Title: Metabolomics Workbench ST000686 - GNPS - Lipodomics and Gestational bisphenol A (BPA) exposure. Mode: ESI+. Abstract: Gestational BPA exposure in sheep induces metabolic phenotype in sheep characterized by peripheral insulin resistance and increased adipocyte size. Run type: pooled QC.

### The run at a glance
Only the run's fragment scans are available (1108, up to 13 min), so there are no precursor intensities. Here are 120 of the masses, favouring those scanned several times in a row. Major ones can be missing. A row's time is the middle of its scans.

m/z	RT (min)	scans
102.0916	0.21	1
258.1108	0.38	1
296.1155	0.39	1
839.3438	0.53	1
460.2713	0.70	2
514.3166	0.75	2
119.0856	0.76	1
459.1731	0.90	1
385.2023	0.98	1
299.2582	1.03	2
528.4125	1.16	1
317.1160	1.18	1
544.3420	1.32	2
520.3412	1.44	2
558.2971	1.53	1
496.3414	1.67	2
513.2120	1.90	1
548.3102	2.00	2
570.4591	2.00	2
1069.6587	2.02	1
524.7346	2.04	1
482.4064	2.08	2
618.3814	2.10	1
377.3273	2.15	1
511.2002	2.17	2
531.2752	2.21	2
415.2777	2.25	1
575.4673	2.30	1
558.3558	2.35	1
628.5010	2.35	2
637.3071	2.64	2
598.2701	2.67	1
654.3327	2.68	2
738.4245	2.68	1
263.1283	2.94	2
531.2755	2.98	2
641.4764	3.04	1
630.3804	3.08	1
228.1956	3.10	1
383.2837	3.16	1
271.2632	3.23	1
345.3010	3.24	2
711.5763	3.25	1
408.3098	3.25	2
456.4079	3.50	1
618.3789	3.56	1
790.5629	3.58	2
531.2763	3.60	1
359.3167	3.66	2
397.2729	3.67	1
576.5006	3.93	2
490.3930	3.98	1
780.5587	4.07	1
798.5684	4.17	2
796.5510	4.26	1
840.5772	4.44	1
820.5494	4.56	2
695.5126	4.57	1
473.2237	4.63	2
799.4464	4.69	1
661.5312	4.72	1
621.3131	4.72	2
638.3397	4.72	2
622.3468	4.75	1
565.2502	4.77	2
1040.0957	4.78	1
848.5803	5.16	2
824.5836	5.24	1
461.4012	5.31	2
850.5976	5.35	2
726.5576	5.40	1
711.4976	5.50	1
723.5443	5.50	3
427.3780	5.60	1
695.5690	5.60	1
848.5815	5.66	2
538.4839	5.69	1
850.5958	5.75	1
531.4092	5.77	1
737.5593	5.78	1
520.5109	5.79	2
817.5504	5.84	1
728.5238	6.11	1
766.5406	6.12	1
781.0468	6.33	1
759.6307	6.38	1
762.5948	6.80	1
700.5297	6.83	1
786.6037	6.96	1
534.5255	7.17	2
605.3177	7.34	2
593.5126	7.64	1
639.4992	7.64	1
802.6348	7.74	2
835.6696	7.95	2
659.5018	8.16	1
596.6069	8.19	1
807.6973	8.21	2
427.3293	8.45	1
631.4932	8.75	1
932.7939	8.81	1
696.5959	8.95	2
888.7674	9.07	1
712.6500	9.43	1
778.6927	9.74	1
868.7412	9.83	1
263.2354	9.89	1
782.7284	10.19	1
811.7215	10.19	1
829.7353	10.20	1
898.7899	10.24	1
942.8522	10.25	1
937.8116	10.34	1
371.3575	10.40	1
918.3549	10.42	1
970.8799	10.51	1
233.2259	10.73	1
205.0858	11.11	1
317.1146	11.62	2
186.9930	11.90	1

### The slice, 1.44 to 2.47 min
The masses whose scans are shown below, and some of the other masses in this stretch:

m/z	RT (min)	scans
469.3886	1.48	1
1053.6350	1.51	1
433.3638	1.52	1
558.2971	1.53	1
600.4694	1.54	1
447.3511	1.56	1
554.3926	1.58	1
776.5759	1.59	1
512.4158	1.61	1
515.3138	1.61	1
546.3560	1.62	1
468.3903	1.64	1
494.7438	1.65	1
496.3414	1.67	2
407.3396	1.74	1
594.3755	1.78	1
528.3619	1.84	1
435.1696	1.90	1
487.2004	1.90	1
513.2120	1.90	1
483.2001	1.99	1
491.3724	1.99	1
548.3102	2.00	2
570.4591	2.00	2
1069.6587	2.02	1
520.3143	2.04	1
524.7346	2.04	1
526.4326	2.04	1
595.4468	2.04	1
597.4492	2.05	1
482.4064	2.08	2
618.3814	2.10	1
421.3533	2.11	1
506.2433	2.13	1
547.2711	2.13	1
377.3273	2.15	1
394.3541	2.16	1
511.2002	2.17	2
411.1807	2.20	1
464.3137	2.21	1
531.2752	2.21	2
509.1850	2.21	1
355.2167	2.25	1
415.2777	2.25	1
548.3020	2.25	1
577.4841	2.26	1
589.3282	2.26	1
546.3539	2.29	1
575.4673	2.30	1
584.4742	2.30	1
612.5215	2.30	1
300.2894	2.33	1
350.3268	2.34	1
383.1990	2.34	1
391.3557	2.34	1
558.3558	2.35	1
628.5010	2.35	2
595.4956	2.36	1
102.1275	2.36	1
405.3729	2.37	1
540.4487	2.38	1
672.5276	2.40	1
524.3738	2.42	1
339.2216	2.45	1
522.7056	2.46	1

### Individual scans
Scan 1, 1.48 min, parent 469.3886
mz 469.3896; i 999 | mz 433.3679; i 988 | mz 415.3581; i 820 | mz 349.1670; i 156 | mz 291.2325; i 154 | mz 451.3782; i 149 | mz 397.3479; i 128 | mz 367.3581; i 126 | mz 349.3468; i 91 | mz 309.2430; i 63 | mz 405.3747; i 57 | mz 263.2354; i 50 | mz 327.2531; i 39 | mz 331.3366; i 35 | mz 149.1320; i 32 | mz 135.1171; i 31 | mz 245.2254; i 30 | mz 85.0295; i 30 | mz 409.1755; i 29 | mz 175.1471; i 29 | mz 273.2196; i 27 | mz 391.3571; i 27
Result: Fragment formulas: 451.3782 C28H51O4+, 433.3679 C28H49O3+, 415.3581 C28H47O2+. C28H53O5+; most likely C28H52O5 as [M+H]+. No structure assigned.

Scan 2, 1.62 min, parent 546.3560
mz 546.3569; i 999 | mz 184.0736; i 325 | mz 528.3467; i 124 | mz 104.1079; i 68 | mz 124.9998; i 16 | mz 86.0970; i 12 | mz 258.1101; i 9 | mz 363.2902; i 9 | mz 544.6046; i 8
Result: Peaks explained: 528.3467 C28H51NO6P+, 184.0736 C5H15NO4P+. [M+H]+ of LPC 20:3, C28H52NO7P (rule-based lipid annotation). Double-bond position and branching are not determined.

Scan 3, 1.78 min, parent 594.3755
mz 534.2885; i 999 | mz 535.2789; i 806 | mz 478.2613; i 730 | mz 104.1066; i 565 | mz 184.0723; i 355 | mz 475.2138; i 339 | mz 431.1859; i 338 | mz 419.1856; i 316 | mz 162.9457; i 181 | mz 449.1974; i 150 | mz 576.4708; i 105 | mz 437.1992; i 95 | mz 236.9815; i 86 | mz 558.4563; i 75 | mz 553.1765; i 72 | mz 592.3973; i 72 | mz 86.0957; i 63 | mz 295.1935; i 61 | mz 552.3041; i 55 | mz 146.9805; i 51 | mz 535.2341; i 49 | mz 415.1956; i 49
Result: Fragment formulas: 184.0723 C5H15NO4P+, 104.1066 C5H14NO+, 86.0957 C5H12N+. Ion formula C29H57NO9P+; adduct and structure open.

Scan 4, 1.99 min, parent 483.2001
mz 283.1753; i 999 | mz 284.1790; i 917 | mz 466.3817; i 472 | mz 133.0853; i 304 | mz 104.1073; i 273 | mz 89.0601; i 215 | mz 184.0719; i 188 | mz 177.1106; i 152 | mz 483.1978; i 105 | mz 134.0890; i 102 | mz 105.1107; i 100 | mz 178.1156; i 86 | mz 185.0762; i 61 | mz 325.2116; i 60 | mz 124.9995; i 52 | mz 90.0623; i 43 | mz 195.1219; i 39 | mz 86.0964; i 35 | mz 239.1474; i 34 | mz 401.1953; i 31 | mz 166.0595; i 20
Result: Small ions: 104.1073 C5H14NO+, 89.0601 C4H9O2+. Formula: undetermined. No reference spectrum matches.

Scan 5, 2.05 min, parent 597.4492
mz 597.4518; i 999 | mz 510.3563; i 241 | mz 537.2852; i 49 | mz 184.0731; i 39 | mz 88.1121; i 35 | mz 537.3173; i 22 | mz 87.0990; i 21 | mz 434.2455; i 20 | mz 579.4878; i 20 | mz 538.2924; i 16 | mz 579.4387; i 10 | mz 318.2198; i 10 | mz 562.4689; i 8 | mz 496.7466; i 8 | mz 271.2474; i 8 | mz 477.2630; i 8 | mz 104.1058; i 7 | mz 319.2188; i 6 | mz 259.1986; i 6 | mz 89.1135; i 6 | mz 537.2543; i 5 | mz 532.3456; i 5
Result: Tentative formulas, best first: C33H61N2O7+ 0.64. If right, neutral C33H60N2O7, [M+H]+. If C33H61N2O7+: assigned product ions: 579.4387 C33H59N2O6+, 318.2198 C23H28N+, 88.1121 C5H14N+. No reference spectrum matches.

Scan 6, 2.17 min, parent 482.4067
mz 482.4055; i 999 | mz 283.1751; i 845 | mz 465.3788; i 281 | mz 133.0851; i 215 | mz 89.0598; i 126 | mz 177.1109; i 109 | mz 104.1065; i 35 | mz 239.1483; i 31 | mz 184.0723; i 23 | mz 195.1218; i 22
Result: Assigned ions: 465.3788 C25H53O7+, 283.1751 C12H27O7+. C25H56NO7+; most likely C25H52O7 as [M+NH4]+. No structure assigned. Likely class: Organooxygen compounds.
Chance of each structure for C25H52O7 [M+NH4]+:
- CCCCCCCCCCCCCOCCOCCOCCOCCOCCOCCO: 22%
- CCCCCCCCCCCC(C)OCCOCCOCCOCCOCCOCCO (in silico): 10%
- other: 68%

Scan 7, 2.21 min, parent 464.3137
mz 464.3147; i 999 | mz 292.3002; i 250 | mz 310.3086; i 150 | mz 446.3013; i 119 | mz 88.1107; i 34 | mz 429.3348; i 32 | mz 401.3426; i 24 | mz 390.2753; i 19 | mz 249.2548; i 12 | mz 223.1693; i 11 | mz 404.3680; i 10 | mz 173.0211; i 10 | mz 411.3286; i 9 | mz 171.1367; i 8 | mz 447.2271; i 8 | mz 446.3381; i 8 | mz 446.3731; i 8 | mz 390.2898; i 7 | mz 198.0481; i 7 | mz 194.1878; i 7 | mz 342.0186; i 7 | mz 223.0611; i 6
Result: Assigned product ions: 446.3013 C23H45NO5P+, 390.2753 C20H41NO4P+, 310.3086 C20H40NO+, 292.3002 C20H38N+. Lipid LPE O-18:2 (C23H46NO6P, [M+H]+); chains and positions are not fixed.

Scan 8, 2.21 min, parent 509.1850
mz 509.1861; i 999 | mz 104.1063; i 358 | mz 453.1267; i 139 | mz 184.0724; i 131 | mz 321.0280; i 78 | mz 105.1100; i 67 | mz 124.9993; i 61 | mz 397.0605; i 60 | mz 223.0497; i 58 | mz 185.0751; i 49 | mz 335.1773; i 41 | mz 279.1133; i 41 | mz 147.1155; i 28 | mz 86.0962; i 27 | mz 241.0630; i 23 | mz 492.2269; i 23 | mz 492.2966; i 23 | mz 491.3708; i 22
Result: Small ions: 104.1063 C5H14NO+, 86.0962 C5H12N+. Formula: undetermined. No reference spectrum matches.

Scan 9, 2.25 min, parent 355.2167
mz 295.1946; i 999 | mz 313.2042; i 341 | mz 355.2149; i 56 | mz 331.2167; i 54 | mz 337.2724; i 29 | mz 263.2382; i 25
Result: Precursor loses C2H2O to 313.2042, C2H4O2 to 295.1946. Formula: undetermined. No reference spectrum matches.

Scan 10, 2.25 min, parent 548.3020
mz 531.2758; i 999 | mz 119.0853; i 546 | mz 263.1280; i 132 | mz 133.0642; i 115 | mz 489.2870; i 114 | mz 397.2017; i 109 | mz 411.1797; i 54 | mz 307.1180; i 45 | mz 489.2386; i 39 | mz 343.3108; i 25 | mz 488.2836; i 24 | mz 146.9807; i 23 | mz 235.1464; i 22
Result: Peaks explained: 531.2758 C33H39O6+, 263.1280 C15H19O4+, 119.0853 C9H11+. C33H42NO6+; most likely C33H38O6 as [M+NH4]+. No structure assigned.

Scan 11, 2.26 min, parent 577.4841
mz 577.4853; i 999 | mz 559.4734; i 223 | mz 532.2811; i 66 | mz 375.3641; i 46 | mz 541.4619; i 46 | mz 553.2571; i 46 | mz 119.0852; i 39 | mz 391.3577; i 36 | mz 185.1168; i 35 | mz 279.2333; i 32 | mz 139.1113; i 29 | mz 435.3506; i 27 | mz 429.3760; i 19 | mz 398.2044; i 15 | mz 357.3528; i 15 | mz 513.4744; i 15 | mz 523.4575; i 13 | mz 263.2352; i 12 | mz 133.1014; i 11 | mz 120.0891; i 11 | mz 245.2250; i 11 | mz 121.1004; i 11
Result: Precursor loses 2 H2O to 541.4619. Ion formula probably C36H65O5+. The call may need more than this one scan.

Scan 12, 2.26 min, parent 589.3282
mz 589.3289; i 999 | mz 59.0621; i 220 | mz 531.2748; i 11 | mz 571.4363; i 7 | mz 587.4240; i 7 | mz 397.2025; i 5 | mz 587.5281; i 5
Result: Ion formula probably C35H45N2O6+. Another ion of the same compound would help confirm this.

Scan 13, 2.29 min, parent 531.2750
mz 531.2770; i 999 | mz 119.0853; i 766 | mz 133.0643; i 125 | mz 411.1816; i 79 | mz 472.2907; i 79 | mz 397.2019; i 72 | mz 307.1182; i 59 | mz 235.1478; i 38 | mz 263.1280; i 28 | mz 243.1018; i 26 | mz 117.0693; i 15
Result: Elutes with scan 10, and together they fit one molecule, C33H38O6, as [M+NH4]+ there and [M+H]+ here. So this ion is probably C33H39O6+.

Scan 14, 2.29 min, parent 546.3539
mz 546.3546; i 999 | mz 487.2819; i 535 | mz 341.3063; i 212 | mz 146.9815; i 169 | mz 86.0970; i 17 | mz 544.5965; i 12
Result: Fragments: 487.2819 C23H45NaO7P+, 146.9815 C2H5NaO4P+. A weak lead: LPC 18:0, C26H54NO7P, [M+Na]+.

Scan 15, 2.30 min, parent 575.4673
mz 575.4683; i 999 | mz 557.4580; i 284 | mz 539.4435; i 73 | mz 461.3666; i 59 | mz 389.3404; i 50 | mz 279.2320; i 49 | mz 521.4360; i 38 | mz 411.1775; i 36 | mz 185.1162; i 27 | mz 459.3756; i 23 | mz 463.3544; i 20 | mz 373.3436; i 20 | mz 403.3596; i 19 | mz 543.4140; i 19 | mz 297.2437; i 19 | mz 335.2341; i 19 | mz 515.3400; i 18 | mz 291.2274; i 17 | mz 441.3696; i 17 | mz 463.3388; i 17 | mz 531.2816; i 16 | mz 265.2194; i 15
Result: Precursor loses 2 H2O to 539.4435. Fragments: 557.4580 C36H61O4+, 539.4435 C36H59O3+. Ion formula probably C36H63O5+.

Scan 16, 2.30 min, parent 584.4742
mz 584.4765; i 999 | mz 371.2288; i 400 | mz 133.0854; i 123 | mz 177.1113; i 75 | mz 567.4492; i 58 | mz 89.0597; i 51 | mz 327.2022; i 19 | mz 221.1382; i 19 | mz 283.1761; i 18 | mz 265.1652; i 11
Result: Fragments: 567.4492 C30H63O9+, 371.2288 C16H35O9+, 327.2022 C14H31O8+, 177.1113 C8H17O4+, 133.0854 C6H13O3+, 89.0597 C4H9O2+. Tentatively CCCCCCCCCCCCCCOCCOCCOCCOCCOCCOCCOCCOCCO or a related isomer (C30H62O9, [M+NH4]+).
Chance of each structure for C30H62O9 [M+NH4]+:
- CCCCCCCCCCCCCCOCCOCCOCCOCCOCCOCCOCCOCCO: 39%
- CCCCCCCCCCCCC(C)OCCOCCOCCOCCOCCOCCOCCOCCO (in silico): 5%
- other: 56%

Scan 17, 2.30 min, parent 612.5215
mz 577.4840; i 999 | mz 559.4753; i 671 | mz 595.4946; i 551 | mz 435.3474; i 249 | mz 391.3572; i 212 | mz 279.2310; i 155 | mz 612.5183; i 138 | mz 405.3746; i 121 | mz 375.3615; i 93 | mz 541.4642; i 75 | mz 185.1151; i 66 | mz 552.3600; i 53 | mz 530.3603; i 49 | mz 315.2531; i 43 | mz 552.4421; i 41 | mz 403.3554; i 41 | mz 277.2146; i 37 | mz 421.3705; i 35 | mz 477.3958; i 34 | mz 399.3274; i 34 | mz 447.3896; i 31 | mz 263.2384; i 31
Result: Precursor loses NH3 to 595.4946, H2O + NH3 to 577.4840. Assigned product ions: 595.4946 C36H67O6+, 577.4840 C36H65O5+. C36H70NO6+; most likely C36H66O6 as [M+NH4]+. No structure assigned.

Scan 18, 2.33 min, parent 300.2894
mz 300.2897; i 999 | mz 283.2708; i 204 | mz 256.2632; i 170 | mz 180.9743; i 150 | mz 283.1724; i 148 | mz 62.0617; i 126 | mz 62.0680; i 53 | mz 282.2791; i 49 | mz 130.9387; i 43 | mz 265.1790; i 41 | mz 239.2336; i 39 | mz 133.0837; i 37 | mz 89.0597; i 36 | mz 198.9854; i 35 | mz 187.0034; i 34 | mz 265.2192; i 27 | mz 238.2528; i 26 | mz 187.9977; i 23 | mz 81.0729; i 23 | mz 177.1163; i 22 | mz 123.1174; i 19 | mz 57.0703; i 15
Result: Peaks explained: 282.2791 C18H36NO+, 256.2632 C16H34NO+, 238.2528 C16H32N+. Ion formula probably C18H38NO2+.

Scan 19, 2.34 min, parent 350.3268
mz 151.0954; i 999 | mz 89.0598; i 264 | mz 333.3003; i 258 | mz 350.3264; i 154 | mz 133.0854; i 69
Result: Assigned product ions: 333.3003 C19H41O4+, 151.0954 C6H15O4+. Tentatively 2-[2-(2-tridecoxyethoxy)ethoxy]ethanol, CCCCCCCCCCCCCOCCOCCOCCO or a related isomer (C19H40O4, [M+NH4]+).

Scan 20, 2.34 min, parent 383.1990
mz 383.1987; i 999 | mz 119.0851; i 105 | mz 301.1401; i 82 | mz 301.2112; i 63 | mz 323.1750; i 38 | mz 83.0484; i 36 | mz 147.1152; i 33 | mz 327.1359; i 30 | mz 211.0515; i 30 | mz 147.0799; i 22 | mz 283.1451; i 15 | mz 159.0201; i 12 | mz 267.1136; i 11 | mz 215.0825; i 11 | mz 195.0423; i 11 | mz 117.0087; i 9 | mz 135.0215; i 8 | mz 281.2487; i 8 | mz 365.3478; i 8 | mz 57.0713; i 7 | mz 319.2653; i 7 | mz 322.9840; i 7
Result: Precursor loses C4H8 to 327.1359, C2H4O2 to 323.1750. Small ions: 119.0851 C9H11+. Formula: undetermined. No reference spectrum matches.

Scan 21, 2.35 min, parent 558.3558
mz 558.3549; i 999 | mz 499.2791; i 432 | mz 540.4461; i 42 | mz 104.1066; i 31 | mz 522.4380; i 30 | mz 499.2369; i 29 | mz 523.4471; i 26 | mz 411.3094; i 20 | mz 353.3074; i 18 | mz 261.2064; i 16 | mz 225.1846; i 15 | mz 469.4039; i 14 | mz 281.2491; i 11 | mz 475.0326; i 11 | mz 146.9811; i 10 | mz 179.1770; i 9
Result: Precursor loses C3H9N to 499.2791. Fragments: 499.2791 C24H45NaO7P+, 104.1066 C5H14NO+. Likely the lipid LPC 19:1 (C27H54NO7P, [M+Na]+).

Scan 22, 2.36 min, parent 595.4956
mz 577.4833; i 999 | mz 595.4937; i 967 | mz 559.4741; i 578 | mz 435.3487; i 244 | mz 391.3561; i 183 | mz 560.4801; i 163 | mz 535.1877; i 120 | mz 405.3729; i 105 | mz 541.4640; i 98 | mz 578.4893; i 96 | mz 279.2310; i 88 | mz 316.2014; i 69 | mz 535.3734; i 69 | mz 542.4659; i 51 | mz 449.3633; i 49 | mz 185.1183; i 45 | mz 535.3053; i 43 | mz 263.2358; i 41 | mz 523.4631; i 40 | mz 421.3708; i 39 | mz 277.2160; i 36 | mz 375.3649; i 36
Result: Comes out with scan 17, and the two masses fit one molecule, C36H66O6, as [M+NH4]+ there and [M+H]+ here. So this ion is probably C36H67O6+.

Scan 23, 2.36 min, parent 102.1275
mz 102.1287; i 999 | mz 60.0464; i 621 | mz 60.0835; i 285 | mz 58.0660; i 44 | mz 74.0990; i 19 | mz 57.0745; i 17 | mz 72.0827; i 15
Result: Ion formula probably C6H16N+.

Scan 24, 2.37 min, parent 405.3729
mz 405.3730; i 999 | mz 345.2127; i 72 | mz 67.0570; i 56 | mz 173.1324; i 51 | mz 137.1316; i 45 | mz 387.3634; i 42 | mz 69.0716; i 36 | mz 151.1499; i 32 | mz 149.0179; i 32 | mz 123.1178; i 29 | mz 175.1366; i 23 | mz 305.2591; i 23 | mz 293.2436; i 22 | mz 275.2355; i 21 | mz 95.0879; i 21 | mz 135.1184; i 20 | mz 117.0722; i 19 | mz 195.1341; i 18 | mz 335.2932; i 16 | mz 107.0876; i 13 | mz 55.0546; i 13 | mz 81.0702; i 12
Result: Peaks explained: 387.3634 C27H47O+, 335.2932 C22H39O2+, 275.2355 C19H31O+, 173.1324 C13H17+, 137.1316 C10H17+, 55.0546 C4H7+. Ion formula probably C27H49O2+.

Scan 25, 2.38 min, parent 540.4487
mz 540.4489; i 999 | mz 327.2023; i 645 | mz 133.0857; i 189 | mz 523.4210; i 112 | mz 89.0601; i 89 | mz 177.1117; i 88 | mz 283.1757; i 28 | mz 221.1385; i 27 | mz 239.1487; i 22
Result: Precursor loses NH3 to 523.4210. C28H62NO8+; most likely C28H58O8 as [M+NH4]+. No structure assigned.
Chance of each structure for C28H58O8 [M+NH4]+:
- CCCCCCCCCCCCCCOCCOCCOCCOCCOCCOCCOCCO: 26%
- CCCCCCCCCCCCC(C)OCCOCCOCCOCCOCCOCCOCCO (in silico): 6%
- other: 68%

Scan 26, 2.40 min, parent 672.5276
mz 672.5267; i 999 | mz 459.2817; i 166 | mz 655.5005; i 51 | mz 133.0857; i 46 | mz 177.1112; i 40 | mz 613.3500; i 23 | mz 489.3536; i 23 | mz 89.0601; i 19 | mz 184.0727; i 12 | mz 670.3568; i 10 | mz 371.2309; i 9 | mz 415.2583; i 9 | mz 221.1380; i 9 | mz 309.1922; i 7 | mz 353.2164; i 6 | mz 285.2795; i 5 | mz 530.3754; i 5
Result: Precursor loses NH3 to 655.5005. Fragment formulas: 655.5005 C34H71O11+, 459.2817 C20H43O11+, 221.1380 C10H21O5+, 177.1112 C8H17O4+, 133.0857 C6H13O3+, 89.0601 C4H9O2+. C34H74NO11+; most likely C34H70O11 as [M+NH4]+. No structure assigned.
Chance of each structure for C34H70O11 [M+NH4]+:
- CCCCCCCCCCCCCCOCCOCCOCCOCCOCCOCCOCCOCCOCCOCCO: 35%
- CCCCCCCCCCCCC(C)OCCOCCOCCOCCOCCOCCOCCOCCOCCOCCO (in silico): 5%
- other: 60%

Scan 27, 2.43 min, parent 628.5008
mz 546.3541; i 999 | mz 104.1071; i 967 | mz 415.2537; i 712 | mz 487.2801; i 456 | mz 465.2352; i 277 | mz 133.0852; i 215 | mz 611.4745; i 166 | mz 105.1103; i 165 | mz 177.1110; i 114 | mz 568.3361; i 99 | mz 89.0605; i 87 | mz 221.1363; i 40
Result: Ion formula probably C32H70NO10+.

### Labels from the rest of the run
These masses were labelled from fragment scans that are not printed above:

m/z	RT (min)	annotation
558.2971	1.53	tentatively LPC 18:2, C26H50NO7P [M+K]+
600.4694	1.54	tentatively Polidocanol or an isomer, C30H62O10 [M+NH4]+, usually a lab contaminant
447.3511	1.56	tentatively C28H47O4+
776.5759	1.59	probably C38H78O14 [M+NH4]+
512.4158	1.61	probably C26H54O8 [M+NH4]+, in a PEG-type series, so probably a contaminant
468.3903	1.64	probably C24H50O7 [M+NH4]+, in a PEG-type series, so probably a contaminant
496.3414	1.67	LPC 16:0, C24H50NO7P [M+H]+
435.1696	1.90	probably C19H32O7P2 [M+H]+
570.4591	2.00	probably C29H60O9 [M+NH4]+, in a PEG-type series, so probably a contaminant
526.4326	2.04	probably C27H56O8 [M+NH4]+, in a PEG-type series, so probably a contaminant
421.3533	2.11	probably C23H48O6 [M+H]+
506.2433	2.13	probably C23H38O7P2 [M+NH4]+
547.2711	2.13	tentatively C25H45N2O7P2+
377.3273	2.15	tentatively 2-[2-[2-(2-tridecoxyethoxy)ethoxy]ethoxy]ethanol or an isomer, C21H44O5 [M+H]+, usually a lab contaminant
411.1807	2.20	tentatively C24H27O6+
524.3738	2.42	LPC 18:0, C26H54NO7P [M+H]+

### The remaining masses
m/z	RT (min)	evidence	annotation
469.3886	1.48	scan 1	probably C28H52O5 [M+H]+
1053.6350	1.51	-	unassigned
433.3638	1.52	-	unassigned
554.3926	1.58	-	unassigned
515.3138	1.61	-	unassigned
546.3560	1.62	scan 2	LPC 20:3, C28H52NO7P [M+H]+
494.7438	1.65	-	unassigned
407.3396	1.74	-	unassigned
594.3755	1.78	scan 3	probably C29H57NO9P+
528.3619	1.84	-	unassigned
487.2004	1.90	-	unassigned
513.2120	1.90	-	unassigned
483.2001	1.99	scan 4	unassigned
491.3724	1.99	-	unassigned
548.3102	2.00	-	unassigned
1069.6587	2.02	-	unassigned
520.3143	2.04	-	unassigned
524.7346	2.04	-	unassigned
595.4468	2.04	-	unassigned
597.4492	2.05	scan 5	unassigned
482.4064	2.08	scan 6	probably C25H52O7 [M+NH4]+, in a PEG-type series, so probably a contaminant
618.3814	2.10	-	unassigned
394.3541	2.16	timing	probably [M+NH4]+ of the molecule that gives 377.3273 (C21H44O5), usually a lab contaminant
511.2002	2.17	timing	probably [M+Na]+ of the molecule that gives 506.2433 (C23H38O7P2)
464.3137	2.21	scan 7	LPE O-18:2, C23H46NO6P [M+H]+
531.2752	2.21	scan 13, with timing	probably [M+H]+ of the molecule that gives 548.3020 (C33H38O6)
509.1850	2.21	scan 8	unassigned
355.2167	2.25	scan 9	unassigned
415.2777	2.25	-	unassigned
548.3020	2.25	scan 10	probably C33H38O6 [M+NH4]+
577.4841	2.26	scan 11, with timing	probably [M+H-H2O]+ of the molecule that gives 612.5215 (C36H66O6)
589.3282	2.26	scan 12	tentatively C35H45N2O6+
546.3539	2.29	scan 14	tentatively LPC 18:0, C26H54NO7P [M+Na]+
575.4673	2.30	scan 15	tentatively C36H63O5+
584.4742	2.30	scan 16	tentatively CCCCCCCCCCCCCCOCCOCCOCCOCCOCCOCCOCCOCCO or an isomer, C30H62O9 [M+NH4]+, usually a lab contaminant
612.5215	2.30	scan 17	probably C36H66O6 [M+NH4]+
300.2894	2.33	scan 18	tentatively C18H38NO2+
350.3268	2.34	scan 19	tentatively 2-[2-(2-tridecoxyethoxy)ethoxy]ethanol or an isomer, C19H40O4 [M+NH4]+, usually a lab contaminant
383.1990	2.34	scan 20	unassigned
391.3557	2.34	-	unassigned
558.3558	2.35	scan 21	likely LPC 19:1, C27H54NO7P [M+Na]+
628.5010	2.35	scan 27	tentatively C32H70NO10+, in a PEG-type series, so probably a contaminant
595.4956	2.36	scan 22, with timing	probably [M+H]+ of the molecule that gives 612.5215 (C36H66O6)
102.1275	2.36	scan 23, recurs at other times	tentatively C6H16N+ (perhaps background, or a peak's tail)
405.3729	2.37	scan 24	tentatively C27H49O2+
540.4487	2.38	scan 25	probably C28H58O8 [M+NH4]+, in a PEG-type series, so probably a contaminant
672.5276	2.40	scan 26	probably C34H70O11 [M+NH4]+, in a PEG-type series, so probably a contaminant
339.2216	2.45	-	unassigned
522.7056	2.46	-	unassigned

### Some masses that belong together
- At 2.13 min, 2 masses probably come from one molecule, C23H38O7P2: 506.2433 [M+NH4]+ and 511.2002 [M+Na]+.
- At 2.15 min, 2 masses probably come from one molecule, tentatively 2-[2-[2-(2-tridecoxyethoxy)ethoxy]ethoxy]ethanol or an isomer (C21H44O5), usually a lab contaminant: 377.3273 [M+H]+ and 394.3541 [M+NH4]+.
- At 2.25 min, 2 masses probably come from one molecule, C33H38O6: 548.3020 [M+NH4]+ and 531.2752 [M+H]+.
- At 2.30 min, 3 masses probably come from one molecule, C36H66O6: 612.5215 [M+NH4]+, 595.4956 [M+H]+ and 577.4841 [M+H-H2O]+.